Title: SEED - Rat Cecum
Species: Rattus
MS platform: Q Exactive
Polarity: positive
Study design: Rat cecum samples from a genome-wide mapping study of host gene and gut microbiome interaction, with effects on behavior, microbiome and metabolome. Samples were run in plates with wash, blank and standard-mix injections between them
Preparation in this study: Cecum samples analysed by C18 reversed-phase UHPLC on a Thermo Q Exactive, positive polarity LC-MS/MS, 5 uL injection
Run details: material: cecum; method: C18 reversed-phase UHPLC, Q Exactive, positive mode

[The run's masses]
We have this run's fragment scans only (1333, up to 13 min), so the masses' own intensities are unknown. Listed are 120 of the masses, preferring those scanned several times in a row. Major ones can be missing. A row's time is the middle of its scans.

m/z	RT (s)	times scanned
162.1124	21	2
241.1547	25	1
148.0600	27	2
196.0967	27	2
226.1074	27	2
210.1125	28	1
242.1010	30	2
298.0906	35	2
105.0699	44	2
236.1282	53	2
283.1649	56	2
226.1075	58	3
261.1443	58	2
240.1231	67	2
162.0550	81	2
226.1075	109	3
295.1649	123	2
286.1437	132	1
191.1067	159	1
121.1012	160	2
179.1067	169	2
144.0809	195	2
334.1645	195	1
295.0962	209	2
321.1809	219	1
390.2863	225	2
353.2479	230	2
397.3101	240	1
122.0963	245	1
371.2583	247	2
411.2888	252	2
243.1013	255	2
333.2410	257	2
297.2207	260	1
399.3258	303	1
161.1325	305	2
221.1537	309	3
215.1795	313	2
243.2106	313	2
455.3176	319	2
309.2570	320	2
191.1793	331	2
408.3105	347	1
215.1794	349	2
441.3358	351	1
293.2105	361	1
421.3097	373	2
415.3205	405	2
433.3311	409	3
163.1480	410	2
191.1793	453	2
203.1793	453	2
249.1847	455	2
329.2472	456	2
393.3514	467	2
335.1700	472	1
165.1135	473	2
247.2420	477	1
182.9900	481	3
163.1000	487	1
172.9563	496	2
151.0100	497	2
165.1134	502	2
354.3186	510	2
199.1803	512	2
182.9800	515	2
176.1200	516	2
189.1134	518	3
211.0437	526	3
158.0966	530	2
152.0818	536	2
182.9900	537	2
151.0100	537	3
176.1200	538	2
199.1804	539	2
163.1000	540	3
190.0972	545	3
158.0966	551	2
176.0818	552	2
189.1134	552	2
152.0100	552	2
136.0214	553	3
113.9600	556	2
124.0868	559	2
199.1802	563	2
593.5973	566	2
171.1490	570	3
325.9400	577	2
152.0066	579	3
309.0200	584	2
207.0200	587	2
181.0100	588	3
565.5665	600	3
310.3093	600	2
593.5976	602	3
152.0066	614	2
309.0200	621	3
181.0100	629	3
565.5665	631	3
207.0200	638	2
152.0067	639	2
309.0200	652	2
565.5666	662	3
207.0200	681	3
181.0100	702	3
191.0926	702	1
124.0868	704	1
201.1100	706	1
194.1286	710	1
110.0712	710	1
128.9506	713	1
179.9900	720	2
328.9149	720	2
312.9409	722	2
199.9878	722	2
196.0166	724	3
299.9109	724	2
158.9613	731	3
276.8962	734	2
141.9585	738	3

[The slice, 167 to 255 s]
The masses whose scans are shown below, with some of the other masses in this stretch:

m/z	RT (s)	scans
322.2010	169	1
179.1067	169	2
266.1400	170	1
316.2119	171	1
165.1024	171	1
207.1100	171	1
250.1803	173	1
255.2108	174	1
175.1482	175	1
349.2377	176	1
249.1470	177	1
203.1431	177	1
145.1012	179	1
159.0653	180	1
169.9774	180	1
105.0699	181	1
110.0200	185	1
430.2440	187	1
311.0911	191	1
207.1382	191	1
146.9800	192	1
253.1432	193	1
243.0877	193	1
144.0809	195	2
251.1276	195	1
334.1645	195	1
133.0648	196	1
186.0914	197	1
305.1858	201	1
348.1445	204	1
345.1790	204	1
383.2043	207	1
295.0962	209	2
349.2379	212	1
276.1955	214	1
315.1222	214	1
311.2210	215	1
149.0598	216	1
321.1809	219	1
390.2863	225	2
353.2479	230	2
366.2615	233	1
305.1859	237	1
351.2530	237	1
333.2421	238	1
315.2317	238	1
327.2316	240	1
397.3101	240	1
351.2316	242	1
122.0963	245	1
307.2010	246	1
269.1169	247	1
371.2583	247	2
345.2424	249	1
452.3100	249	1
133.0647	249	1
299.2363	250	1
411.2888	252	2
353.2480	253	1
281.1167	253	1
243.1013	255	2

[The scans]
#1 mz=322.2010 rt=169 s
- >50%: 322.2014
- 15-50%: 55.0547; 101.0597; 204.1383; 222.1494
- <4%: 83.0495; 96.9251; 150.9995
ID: Ion formula C18H28NO4+; adduct and structure open.
Annotated peaks:
  55.0547: C4H7+
  83.0495: C5H7O+
  101.0597: C5H9O2+
  204.1383: C13H18NO+
  222.1494: C13H20NO2+
  322.2014: precursor

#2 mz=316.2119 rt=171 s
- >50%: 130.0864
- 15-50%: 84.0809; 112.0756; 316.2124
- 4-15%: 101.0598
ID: Likely formula C16H29NO5 ([M+H]+, ion C16H30NO5+).
Annotated peaks:
  84.0809: C5H10N+
  101.0598: C5H9O2+
  112.0756: C6H10NO+
  130.0864: C6H12NO2+
  316.2124: precursor

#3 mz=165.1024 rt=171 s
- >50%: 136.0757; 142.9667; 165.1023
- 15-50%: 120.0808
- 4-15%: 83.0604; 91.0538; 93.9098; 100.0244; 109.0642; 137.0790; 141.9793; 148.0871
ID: Tentative composition C9H13N2O+.
Annotated peaks:
  83.0604: C4H7N2+ (C5H6O lost)
  91.0538: C7H7+ (C2H6N2O lost)
  109.0642: C7H9O+ (C2H4N2 lost)
  120.0808: C8H10N+ (CH3NO lost)
  136.0757: C8H10NO+ (CH3N lost)
  165.1023: precursor
Possible structures for C9H12N2O [M+H]+ (probability):
  NC(=O)C(N)Cc1ccccc1, p=0.21
  Kynuramine, NCCC(=O)c1ccccc1N, p=0.05
  not listed, p=0.74

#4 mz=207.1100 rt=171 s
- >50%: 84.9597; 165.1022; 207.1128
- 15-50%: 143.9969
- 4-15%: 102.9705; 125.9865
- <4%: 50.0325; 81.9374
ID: Likely formula C11H14N2O2 ([M+H]+, ion C11H15N2O2+).

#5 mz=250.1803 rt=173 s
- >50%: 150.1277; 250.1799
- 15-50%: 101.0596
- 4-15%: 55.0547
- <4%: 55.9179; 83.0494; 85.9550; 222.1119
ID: Ion formula C15H24NO2+; adduct and structure open.
Annotated peaks:
  55.0547: C4H7+
  83.0494: C5H7O+
  101.0596: C5H9O2+
  150.1277: C10H16N+
  250.1799: precursor

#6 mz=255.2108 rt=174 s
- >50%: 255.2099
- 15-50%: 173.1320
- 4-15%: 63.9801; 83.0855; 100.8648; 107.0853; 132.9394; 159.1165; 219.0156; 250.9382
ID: Tentative composition C19H27+.
Annotated peaks:
  83.0855: C6H11+
  107.0853: C8H11+
  159.1165: C12H15+ (C7H12 lost)
  173.1320: C13H17+ (C6H10 lost)
  255.2099: precursor

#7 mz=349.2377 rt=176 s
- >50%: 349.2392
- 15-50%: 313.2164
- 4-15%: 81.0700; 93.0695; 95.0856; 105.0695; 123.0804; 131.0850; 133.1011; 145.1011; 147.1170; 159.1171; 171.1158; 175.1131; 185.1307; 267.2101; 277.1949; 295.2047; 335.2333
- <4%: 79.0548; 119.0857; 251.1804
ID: [M+H]+ of C21H32O4; a weak lead is Alfadolone, CC12CC(=O)C3C(CCC4CC(O)CCC43C)C1CCC2C(=O)CO or something close to it. Class: Steroids and steroid derivatives.
Annotated peaks:
  79.0548: C6H7+
  81.0700: C6H9+
  93.0695: C7H9+
  95.0856: C7H11+
  105.0695: C8H9+
  119.0857: C9H11+
  123.0804: C8H11O+
  131.0850: C10H11+
  133.1011: C10H13+
  145.1011: C11H13+
  147.1170: C11H15+
  159.1171: C12H15+
  171.1158: C13H15+
  267.2101: C20H27+
  277.1949: C21H25+
  295.2047: C21H27O+ (3 H2O lost)
  313.2164: C21H29O2+ (2 H2O lost)
  349.2392: precursor
Possible structures for C21H32O4 [M+H]+ (probability):
  Alfadolone, CC12CC(=O)C3C(CCC4CC(O)CCC43C)C1CCC2C(=O)CO, p=0.13
  CC(=O)C1(O)CCC2C3CCC4CC(O)CCC4(C)C3C(=O)CC21C, p=0.08
  not listed, p=0.79

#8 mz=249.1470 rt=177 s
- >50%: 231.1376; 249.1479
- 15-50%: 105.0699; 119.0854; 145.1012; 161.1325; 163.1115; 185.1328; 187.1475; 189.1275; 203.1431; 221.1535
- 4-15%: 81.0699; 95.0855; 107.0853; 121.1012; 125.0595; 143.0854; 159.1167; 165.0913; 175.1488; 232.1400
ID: Losses from the precursor: H2O to 231.1376. By mass alone: 165.0913 C10H13O2+, 163.1115 C11H15O+, 161.1325 C12H17+, 159.1167 C12H15+, 145.1012 C11H13+, 143.0854 C11H11+, 125.0595 C7H9O2+, 121.1012 C9H13+, 119.0854 C9H11+, 107.0853 C8H11+, 105.0699 C8H9+, 95.0855 C7H11+, 81.0699 C6H9+. No confident formula. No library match.

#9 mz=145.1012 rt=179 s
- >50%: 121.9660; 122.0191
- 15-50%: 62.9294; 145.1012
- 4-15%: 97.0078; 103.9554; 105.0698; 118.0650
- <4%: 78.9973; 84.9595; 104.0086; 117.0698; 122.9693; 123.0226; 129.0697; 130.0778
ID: Ion formula C11H13+; adduct and structure open. Possibly formed in the source. Much of the strong signal is not assigned to this ion.

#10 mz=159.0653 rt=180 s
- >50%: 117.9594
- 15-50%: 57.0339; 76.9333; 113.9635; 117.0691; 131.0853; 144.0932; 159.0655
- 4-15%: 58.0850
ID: Tentative composition C7H11O4+. This scan alone may not settle the call.

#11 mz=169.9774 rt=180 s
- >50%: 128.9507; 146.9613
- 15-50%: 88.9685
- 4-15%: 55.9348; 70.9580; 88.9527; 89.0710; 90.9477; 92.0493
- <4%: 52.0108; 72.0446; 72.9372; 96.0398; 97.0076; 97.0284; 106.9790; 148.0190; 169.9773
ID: Reads as inorganic or metal-containing ion.

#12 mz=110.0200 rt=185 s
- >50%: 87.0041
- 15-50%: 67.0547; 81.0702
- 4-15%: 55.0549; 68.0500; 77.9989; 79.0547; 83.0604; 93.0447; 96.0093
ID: Reads as inorganic or metal-containing ion. This scan alone may not settle the call.

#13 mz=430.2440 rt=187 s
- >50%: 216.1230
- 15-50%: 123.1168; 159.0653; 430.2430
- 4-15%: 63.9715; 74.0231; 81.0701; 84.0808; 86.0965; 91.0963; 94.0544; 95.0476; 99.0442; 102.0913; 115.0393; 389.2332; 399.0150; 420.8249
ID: Likely COC(=O)CCC(=O)OCCN1C(C)(C)CC(OC(=O)CCC(=O)OC)CC1(C)C (C21H35NO8, [M+H]+).
Annotated peaks:
  74.0231: C2H4NO2+
  81.0701: C6H9+
  84.0808: C5H10N+ tetrahydropyridinium (piperidine type)
  86.0965: C5H12N+
  99.0442: C5H7O2+
  102.0913: C5H12NO+
  115.0393: C5H7O3+ (piece *C(=O)CCC(=O)OC)
  123.1168: C9H15+
  159.0653: C7H11O4+ (piece *CCOC(=O)CCC(=O)OC)
  216.1230: C10H18NO4+
  430.2430: precursor
Possible structures for C21H35NO8 [M+H]+ (probability):
  COC(=O)CCC(=O)OCCN1C(C)(C)CC(OC(=O)CCC(=O)OC)CC1(C)C, p=0.75
  not listed, p=0.25

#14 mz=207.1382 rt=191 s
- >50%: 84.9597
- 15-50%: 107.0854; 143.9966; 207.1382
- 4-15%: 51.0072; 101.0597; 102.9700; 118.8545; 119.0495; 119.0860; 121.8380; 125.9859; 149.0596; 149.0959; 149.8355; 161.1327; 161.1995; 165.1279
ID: Tentative composition C13H19O2+. Much of the strong signal is not assigned to this ion.

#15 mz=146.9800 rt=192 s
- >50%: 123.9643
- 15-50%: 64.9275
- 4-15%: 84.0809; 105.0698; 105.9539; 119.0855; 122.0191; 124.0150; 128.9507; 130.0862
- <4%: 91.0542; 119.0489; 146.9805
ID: Reads as inorganic or metal-containing ion.

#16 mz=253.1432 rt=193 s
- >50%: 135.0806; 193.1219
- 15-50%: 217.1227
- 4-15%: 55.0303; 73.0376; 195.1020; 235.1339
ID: Likely formula C14H20O4 ([M+H]+, ion C14H21O4+).
Annotated peaks:
  135.0806: C9H11O+
  193.1219: C12H17O2+ (C2H4O2 lost)
  195.1020: C11H15O3+ (C3H6O lost)
  217.1227: C14H17O2+ (2 H2O lost)

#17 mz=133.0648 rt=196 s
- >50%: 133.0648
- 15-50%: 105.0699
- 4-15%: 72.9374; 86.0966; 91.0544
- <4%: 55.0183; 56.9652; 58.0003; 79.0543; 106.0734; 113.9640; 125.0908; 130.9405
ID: Losses from the precursor: CO to 105.0699, C2H2O to 91.0544. By mass alone: 105.0699 C8H9+, 91.0544 C7H7+, 86.0966 C5H12N+. No confident formula. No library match.

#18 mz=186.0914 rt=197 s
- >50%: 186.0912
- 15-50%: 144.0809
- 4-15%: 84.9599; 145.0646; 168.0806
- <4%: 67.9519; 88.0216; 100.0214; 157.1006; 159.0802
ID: Likely formula C12H11NO ([M+H]+, ion C12H12NO+).
Annotated peaks:
  144.0809: C10H10N+ (C2H2O lost)
  145.0646: C10H9O+ (C2H3N lost)
  159.0802: C11H11O+ (HCN lost)
  168.0806: C12H10N+ (H2O lost)
  186.0912: precursor
Possible structures for C12H11NO [M+H]+ (probability):
  N-acetyl-2-naphthylamine, CC(=O)Nc1ccc2ccccc2c1, p=0.06
  N-naphthalen-1-ylacetamide, CC(=O)Nc1cccc2ccccc12, p=0.05
  not listed, p=0.89

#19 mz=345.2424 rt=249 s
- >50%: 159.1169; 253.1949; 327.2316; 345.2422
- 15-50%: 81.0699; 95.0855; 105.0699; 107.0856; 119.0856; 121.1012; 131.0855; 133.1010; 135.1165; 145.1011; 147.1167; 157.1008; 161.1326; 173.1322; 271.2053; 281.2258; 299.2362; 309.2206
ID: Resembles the [M+H-H2O]+ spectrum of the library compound (CC1(C(=O)O)CCCC2(C)C1CCC13CC(CCC21)C1(CO)OC31, m/z 317.2111); the precursor differs by +C2H4. That gives C22H33O3+. The formula is firmer than the structure.
Annotated peaks:
  81.0699: C6H9+
  95.0855: C7H11+
  105.0699: C8H9+
  107.0856: C8H11+
  119.0856: C9H11+
  121.1012: C9H13+
  131.0855: C10H11+
  133.1010: C10H13+
  135.1165: C10H15+
  145.1011: C11H13+
  147.1167: C11H15+
  157.1008: C12H13+
  159.1169: C12H15+
  161.1326: C12H17+
  173.1322: C13H17+
  253.1949: C19H25+ (C3H8O3 lost)
  271.2053: C19H27O+ (C3H6O2 lost)
  281.2258: C21H29+ (CH2O2 + H2O lost)
  299.2362: C21H31O+ (CH2O2 lost)
  309.2206: C22H29O+ (2 H2O lost)
  327.2316: C22H31O2+ (H2O lost)
  345.2422: precursor

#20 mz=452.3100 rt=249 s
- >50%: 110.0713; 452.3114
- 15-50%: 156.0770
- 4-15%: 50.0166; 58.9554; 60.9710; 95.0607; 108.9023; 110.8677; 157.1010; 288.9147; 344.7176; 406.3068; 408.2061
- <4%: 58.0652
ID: Likely formula C24H41N3O5 ([M+H]+, ion C24H42N3O5+). Class: Carboxylic acids and derivatives.
Annotated peaks:
  58.0652: C3H8N+
  95.0607: C5H7N2+
  110.0713: C5H8N3+
  156.0770: C6H10N3O2+
  157.1010: C12H13+
  406.3068: C23H40N3O3+ (CH2O2 lost)
  452.3114: precursor
Possible structures for C24H41N3O5 [M+H]+ (probability):
  O=C(O)CCCCCCCCCCCCCCCCC(=O)NC(Cc1cnc[nH]1)C(=O)O (in silico), p=0.13
  O=C(CCCCCCCC1OC1CCCCCCCCO)NC(Cc1cnc[nH]1)C(=O)O (in silico), p=0.06
  not listed, p=0.81

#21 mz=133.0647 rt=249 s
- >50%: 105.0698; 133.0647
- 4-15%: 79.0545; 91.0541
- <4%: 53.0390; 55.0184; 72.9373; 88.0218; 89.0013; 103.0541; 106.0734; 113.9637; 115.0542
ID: Ion formula C9H9O+; adduct and structure open.
Annotated peaks:
  79.0545: C6H7+ (C3H2O lost)
  91.0541: C7H7+ (C2H2O lost)
  103.0541: C8H7+ (CH2O lost)
  105.0698: C8H9+ (CO lost)
  133.0647: precursor

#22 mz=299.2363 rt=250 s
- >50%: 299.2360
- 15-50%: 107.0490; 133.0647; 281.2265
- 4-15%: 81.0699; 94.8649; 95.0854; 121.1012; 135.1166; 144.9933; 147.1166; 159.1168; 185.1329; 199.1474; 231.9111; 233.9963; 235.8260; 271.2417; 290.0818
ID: Ion formula C21H31O+; adduct and structure open. Class: Steroids and steroid derivatives.
Annotated peaks:
  81.0699: C6H9+
  95.0854: C7H11+
  107.0490: C7H7O+
  121.1012: C9H13+
  133.0647: C9H9O+
  135.1166: C10H15+
  147.1166: C11H15+
  159.1168: C12H15+
  185.1329: C14H17+
  199.1474: C15H19+
  271.2417: C20H31+ (CO lost)
  281.2265: C21H29+ (H2O lost)
  299.2360: precursor

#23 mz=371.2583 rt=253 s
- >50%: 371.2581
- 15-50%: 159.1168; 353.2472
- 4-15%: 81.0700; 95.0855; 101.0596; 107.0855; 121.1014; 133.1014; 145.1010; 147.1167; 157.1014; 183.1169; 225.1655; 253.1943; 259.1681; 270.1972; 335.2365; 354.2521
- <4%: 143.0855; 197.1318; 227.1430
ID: Ion formula C24H35O3+; adduct and structure open. Class: Steroids and steroid derivatives.
Annotated peaks:
  81.0700: C6H9+
  95.0855: C7H11+
  101.0596: C5H9O2+
  107.0855: C8H11+
  121.1014: C9H13+
  133.1014: C10H13+
  143.0855: C11H11+
  145.1010: C11H13+
  147.1167: C11H15+
  157.1014: C12H13+
  159.1168: C12H15+
  183.1169: C14H15+
  197.1318: C15H17+
  227.1430: C16H19O+
  253.1943: C19H25+
  335.2365: C24H31O+ (2 H2O lost)
  353.2472: C24H33O2+ (H2O lost)
  371.2581: precursor

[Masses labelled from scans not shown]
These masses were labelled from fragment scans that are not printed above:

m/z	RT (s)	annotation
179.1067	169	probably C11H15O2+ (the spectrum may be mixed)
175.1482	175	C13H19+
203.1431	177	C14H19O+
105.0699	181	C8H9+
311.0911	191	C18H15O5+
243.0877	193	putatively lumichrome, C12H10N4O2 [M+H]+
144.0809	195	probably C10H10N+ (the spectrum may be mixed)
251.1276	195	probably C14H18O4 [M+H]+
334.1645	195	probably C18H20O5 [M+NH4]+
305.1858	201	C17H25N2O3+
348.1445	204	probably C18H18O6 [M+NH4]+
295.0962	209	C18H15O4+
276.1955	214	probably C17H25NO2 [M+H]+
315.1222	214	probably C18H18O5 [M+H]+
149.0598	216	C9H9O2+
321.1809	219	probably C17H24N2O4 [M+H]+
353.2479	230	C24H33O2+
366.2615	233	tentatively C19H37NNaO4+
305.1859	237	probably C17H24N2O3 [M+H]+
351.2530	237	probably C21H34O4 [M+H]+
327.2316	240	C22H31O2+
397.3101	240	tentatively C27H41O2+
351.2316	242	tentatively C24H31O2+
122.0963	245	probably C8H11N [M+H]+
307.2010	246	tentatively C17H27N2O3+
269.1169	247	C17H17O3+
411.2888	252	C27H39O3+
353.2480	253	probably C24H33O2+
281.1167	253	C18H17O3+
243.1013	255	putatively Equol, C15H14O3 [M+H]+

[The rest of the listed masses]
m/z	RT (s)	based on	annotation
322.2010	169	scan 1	C18H28NO4+
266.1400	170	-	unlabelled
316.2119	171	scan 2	probably C16H29NO5 [M+H]+
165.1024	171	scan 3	tentatively C9H13N2O+
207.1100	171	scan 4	probably C11H14N2O2 [M+H]+
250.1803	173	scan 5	C15H24NO2+
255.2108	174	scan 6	tentatively C19H27+
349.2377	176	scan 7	tentatively Alfadolone or an isomer, C21H32O4 [M+H]+
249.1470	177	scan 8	unlabelled
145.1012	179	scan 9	probably C11H13+ (the spectrum may be mixed)
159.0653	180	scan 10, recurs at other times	tentatively C7H11O4+ (perhaps background, or a peak's tail)
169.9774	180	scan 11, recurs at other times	probably an inorganic or metal-containing ion (perhaps background, or a peak's tail)
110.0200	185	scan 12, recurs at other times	probably an inorganic or metal-containing ion (perhaps background, or a peak's tail)
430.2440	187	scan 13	likely COC(=O)CCC(=O)OCCN1C(C)(C)CC(OC(=O)CCC(=O)OC)CC1(C)C, C21H35NO8 [M+H]+, usually a lab contaminant
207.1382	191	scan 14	tentatively C13H19O2+ (the spectrum may be mixed)
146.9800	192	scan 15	probably an inorganic or metal-containing ion
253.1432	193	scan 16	probably C14H20O4 [M+H]+
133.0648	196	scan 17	unlabelled
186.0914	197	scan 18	probably C12H11NO [M+H]+
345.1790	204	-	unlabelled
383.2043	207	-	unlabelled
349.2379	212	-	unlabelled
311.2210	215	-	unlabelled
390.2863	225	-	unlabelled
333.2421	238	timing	probably [M+H-H2O]+ of the molecule that gives 351.2530 (C21H34O4)
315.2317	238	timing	probably [M+H-2H2O]+ of the molecule that gives 351.2530 (C21H34O4)
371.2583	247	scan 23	C24H35O3+
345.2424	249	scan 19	C22H33O3+
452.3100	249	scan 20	probably C24H41N3O5 [M+H]+
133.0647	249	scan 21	C9H9O+
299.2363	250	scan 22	C21H31O+

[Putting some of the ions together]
- At 237 s, 3 masses probably come from one molecule, C21H34O4: 351.2530 [M+H]+, 333.2421 [M+H-H2O]+ and 315.2317 [M+H-2H2O]+.